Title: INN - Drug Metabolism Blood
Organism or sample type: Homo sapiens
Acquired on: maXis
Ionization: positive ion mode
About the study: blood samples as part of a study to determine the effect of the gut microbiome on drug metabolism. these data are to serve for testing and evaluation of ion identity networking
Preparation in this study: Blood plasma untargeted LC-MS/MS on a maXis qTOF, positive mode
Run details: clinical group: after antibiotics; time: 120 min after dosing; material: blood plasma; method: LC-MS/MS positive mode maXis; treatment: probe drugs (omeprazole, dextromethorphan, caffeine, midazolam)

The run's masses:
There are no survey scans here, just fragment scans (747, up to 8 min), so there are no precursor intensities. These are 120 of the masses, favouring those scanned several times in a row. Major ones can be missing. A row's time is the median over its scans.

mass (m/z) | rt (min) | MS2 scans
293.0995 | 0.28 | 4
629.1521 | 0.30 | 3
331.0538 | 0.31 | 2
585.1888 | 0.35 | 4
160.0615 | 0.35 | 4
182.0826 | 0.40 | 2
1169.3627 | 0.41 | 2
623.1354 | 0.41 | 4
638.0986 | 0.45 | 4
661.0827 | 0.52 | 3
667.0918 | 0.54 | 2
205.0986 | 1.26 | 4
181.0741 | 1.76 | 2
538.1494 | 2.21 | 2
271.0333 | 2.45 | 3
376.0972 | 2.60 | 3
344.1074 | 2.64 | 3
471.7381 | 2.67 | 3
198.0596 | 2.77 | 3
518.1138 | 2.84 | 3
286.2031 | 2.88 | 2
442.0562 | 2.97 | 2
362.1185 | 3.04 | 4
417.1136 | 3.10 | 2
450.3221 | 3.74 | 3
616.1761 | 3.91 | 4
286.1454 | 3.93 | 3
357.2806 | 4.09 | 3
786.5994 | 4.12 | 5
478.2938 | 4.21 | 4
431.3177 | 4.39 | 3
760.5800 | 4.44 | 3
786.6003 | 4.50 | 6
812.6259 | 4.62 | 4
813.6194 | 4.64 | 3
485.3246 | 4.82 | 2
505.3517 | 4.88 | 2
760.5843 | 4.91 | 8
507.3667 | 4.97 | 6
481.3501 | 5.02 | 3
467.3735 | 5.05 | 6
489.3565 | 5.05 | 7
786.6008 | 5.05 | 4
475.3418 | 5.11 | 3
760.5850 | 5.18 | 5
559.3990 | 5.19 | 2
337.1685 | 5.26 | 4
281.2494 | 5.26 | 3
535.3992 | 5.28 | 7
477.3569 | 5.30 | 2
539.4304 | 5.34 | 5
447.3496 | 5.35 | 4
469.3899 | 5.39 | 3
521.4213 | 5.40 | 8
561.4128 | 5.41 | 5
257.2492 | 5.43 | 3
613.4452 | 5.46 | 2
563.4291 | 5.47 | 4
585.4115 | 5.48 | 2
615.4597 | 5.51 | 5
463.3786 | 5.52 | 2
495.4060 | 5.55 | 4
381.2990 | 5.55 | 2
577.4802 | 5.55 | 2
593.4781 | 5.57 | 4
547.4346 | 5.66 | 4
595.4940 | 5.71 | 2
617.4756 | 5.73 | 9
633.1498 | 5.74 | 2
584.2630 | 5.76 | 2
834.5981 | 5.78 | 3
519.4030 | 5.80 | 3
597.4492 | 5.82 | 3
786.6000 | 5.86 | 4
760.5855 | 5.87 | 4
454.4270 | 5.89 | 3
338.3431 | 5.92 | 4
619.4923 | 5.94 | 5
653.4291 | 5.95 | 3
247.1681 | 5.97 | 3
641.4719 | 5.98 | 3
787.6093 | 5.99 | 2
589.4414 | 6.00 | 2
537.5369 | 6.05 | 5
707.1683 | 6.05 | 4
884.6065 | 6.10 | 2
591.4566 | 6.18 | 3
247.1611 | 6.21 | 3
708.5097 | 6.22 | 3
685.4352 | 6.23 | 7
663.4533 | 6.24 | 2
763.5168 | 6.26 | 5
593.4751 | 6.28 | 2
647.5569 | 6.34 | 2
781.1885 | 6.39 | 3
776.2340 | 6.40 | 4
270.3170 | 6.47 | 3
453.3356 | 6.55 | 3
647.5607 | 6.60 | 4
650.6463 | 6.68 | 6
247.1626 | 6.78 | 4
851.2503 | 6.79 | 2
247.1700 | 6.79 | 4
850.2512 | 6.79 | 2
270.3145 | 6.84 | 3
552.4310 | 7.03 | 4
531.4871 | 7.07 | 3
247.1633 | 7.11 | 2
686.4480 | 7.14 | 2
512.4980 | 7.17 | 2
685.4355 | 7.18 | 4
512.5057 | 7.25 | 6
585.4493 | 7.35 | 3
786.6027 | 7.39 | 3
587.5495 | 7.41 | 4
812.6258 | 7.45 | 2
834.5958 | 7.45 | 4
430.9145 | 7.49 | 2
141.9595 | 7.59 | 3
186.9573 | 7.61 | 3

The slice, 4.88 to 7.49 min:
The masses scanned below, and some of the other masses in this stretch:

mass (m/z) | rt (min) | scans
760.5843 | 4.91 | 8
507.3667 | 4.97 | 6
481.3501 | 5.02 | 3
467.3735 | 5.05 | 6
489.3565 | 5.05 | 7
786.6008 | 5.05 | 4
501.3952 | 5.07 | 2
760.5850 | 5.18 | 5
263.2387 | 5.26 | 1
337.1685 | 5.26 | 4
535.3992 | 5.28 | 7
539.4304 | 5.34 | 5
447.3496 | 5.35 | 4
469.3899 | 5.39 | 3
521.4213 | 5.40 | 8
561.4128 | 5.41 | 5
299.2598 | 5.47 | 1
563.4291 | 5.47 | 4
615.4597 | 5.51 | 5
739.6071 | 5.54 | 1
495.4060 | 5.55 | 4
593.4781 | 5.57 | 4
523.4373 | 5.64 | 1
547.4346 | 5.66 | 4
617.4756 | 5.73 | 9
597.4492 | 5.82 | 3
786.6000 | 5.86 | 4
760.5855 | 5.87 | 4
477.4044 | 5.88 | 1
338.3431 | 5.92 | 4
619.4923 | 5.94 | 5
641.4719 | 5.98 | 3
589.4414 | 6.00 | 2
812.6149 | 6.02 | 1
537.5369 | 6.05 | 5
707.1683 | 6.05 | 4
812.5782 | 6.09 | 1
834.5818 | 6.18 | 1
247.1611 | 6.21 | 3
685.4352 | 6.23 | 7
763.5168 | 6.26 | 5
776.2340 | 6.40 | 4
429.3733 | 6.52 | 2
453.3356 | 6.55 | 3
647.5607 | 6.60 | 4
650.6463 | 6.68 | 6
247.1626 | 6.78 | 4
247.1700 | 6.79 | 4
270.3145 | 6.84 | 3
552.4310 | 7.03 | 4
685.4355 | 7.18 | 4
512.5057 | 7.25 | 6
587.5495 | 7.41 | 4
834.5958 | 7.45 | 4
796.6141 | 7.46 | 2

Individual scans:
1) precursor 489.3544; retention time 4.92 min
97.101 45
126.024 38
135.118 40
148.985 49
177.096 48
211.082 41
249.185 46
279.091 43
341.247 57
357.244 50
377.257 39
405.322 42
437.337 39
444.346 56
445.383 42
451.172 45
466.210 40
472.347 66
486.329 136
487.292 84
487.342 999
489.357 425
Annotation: Tentative composition C30H49O5+. A better scan would help confirm this.

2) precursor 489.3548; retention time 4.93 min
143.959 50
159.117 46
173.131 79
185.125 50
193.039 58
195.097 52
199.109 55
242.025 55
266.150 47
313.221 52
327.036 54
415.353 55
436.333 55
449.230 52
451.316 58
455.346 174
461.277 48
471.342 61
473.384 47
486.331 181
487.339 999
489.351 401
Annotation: Tentative composition C30H49O5+. A better scan would help confirm this.

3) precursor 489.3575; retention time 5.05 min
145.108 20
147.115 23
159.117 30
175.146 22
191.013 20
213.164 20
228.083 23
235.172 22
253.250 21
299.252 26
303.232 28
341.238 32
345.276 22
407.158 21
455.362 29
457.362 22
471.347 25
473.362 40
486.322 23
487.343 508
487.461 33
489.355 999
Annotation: Tentative composition C30H49O5+.

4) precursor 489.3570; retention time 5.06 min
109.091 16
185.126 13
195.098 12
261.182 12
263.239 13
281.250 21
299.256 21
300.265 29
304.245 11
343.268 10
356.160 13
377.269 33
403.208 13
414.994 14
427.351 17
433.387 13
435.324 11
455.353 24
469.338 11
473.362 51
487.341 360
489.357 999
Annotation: Ion formula C30H49O5+; adduct and structure open. A better scan would help confirm this.

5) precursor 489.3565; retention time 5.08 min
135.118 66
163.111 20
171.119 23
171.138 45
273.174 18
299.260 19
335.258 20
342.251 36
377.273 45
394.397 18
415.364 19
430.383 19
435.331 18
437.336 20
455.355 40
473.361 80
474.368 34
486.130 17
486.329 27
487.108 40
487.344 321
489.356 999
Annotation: Ion formula C30H49O5+; adduct and structure open. A better scan would help confirm this.

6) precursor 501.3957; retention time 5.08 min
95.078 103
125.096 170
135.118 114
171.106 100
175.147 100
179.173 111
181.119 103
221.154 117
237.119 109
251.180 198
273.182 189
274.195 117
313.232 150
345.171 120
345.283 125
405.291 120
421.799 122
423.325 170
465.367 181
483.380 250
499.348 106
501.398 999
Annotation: Tentative composition C32H53O4+. A better scan would help confirm this.

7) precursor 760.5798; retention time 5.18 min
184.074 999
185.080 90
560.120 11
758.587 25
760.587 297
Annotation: C42H83NO8P+; most likely C42H82NO8P as [M+H]+. No structure assigned. (p = 0.96).
Peak formulas, by exact mass: 760.587 precursor; 184.074 C5H15NO4P+

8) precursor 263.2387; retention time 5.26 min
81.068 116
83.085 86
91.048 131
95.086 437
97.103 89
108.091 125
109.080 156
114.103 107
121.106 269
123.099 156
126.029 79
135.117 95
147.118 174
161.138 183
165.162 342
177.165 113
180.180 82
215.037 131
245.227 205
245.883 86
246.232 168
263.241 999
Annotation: Ion formula C18H31O+; adduct and structure open.

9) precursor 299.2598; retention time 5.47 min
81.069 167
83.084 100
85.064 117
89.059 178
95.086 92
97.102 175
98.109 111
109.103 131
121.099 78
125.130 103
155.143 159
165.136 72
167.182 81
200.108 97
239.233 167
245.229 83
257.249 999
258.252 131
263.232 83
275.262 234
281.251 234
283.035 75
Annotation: Tentative composition C18H35O3+. (p = 0.86).
Peak formulas, by exact mass: 281.251 C18H33O2+; 257.249 C16H33O2+; 245.229 C18H29+; 167.182 C12H23+; 155.143 C10H19O+; 109.103 C8H13+; 97.102 C7H13+; 95.086 C7H11+; 85.064 C5H9O+; 83.084 C6H11+; 81.069 C6H9+

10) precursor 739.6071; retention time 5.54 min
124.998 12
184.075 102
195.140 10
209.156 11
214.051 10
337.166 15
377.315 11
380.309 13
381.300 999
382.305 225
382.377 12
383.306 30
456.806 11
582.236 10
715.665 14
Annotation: Ion formula C42H84NaO8+; adduct and structure open. (p = 0.96)

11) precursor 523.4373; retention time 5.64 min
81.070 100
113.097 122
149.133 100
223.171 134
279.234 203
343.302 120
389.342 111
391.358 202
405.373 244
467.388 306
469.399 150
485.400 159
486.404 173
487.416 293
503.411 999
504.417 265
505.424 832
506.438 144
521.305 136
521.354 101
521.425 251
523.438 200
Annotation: Precursor ion composition C32H59O5+; no structure assigned.
Peak formulas, by exact mass: 523.438 precursor; 505.424 C32H57O4+; 487.416 C32H55O3+; 405.373 C27H49O2+; 391.358 C26H47O2+; 389.342 C26H45O2+; 279.234 C18H31O2+; 223.171 C14H23O2+; 149.133 C11H17+; 113.097 C7H13O+; 81.070 C6H9+

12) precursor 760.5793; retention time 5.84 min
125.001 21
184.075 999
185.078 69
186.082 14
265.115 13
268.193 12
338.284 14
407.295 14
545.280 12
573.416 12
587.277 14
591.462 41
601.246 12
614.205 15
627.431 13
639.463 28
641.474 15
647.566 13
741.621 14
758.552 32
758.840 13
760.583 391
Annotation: C42H83NO8P+; most likely C42H82NO8P as [M+H]+. No structure assigned. (p = 0.96). Class: Glycerophospholipids.
Peak formulas, by exact mass: 760.583 precursor; 184.075 C5H15NO4P+

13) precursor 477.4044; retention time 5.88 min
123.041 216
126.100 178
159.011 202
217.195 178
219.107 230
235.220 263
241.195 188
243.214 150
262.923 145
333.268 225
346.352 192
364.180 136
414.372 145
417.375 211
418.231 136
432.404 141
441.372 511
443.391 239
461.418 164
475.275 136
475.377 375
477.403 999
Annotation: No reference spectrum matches. Formula: undetermined.

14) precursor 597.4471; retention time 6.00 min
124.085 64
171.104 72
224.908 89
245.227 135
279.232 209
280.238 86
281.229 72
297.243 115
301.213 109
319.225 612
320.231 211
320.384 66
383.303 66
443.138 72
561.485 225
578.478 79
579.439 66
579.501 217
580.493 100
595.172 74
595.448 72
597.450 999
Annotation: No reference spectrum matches. Formula: undetermined. Mass differences fit H2O to 579.439.

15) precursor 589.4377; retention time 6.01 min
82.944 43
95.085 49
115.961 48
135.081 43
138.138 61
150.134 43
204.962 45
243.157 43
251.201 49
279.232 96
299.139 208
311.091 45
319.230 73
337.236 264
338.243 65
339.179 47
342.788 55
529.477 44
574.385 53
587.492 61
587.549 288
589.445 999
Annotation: Tentative composition C34H62NaO6+. This ion alone may not settle the call.

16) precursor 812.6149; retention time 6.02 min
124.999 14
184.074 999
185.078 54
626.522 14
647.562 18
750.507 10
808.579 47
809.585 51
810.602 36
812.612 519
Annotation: Level 3: PC 38:3 | C46H86NO8P | [M+H]+. Only the total of carbons and double bonds is known.
Peak formulas, by exact mass: 812.612 precursor; 184.074 C5H15NO4P+

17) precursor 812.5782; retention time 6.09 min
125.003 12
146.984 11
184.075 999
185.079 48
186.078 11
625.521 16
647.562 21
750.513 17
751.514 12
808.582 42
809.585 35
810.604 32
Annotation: Tentative composition C45H83NO9P+.
Peak formulas, by exact mass: 184.075 C5H15NO4P+

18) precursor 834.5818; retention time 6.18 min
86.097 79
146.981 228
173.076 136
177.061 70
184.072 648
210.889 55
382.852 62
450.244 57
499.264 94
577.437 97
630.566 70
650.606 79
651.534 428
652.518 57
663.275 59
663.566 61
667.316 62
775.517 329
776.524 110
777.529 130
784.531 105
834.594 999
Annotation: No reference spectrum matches. Formula: undetermined. Mass differences fit C3H9N to 775.517. Small ions: 86.097 C5H12N+.

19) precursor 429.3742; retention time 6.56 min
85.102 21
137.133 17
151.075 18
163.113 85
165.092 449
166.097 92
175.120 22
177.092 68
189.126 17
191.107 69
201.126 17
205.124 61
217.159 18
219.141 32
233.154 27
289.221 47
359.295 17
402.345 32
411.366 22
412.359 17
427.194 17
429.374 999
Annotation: Tentative composition C29H49O2+. (p = 0.83).
Peak formulas, by exact mass: 429.374 precursor; 411.366 C29H47O+; 289.221 C19H29O2+; 233.154 C15H21O2+; 219.141 C14H19O2+; 205.124 C13H17O2+; 191.107 C12H15O2+; 177.092 C11H13O2+; 165.092 C10H13O2+; 163.113 C11H15O+; 151.075 C9H11O2+; 85.102 C6H13+

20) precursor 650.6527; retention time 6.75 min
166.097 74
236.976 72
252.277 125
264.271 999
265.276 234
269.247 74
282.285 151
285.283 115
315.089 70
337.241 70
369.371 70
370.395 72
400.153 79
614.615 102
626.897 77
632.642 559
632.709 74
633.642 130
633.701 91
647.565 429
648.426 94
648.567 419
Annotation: Tentatively the lipid Cer 42:1;O2 (C42H83NO3, [M+H]+). A better scan would help confirm this. (p = 0.69).
Peak formulas, by exact mass: 632.642 C42H82NO2+; 369.371 C24H49O2+; 285.283 C18H37O2+; 269.247 C17H33O2+; 264.271 C18H34N+

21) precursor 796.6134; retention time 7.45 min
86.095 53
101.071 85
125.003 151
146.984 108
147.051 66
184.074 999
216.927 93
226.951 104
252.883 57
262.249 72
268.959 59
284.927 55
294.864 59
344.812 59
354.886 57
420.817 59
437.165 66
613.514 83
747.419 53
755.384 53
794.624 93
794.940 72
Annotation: Tentatively the lipid PC O-38:5 (C46H84NO7P, [M+H]+). The selected precursor is its M+2 isotope peak. (p = 0.58)

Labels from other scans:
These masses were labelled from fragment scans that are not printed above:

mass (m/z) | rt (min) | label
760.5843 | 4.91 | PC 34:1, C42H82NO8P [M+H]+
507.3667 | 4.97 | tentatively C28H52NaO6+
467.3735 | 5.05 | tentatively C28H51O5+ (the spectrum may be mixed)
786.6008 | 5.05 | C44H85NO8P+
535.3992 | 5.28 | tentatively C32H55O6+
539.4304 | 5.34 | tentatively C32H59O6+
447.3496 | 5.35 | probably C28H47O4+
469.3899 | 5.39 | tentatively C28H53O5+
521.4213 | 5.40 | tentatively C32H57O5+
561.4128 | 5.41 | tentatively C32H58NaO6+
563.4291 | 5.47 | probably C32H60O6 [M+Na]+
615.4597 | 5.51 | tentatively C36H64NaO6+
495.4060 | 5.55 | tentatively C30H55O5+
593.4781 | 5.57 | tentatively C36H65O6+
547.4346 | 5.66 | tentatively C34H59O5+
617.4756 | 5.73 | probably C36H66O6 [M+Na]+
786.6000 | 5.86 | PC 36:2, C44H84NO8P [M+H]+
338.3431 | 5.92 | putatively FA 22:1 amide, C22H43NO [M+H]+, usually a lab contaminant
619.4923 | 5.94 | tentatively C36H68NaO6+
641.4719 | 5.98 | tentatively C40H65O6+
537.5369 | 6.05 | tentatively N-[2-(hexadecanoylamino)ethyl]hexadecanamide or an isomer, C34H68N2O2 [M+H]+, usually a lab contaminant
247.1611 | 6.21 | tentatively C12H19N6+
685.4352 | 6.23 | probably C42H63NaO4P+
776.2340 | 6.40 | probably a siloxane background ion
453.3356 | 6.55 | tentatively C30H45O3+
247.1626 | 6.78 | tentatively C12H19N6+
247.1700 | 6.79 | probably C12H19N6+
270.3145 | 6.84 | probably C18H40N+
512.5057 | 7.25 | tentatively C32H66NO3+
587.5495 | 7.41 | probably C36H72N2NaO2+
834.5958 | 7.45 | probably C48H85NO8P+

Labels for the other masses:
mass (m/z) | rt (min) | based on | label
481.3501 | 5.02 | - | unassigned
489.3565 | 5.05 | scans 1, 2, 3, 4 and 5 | tentatively C30H49O5+
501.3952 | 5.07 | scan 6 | tentatively C32H53O4+
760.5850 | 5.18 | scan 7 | probably C42H82NO8P [M+H]+
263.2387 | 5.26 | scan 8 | probably C18H31O+
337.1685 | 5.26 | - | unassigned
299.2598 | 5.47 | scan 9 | tentatively C18H35O3+
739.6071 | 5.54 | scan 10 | C42H84NaO8+
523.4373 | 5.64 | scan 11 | C32H59O5+
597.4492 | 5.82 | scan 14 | unassigned
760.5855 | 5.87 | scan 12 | probably C42H82NO8P [M+H]+
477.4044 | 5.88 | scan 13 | unassigned
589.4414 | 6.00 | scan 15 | tentatively C34H62NaO6+
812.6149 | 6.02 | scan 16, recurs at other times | PC 38:3, C46H86NO8P [M+H]+ (perhaps background, or a peak's tail)
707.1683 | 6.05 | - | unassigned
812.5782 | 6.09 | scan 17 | tentatively C45H83NO9P+
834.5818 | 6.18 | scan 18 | unassigned
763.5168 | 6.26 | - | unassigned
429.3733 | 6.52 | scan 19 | tentatively C29H49O2+
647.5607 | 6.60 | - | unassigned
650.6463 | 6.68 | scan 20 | tentatively Cer 42:1;O2, C42H83NO3 [M+H]+
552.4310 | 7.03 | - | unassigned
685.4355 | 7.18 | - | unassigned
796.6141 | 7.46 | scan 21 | perhaps an isotope peak of C46H85NO7P+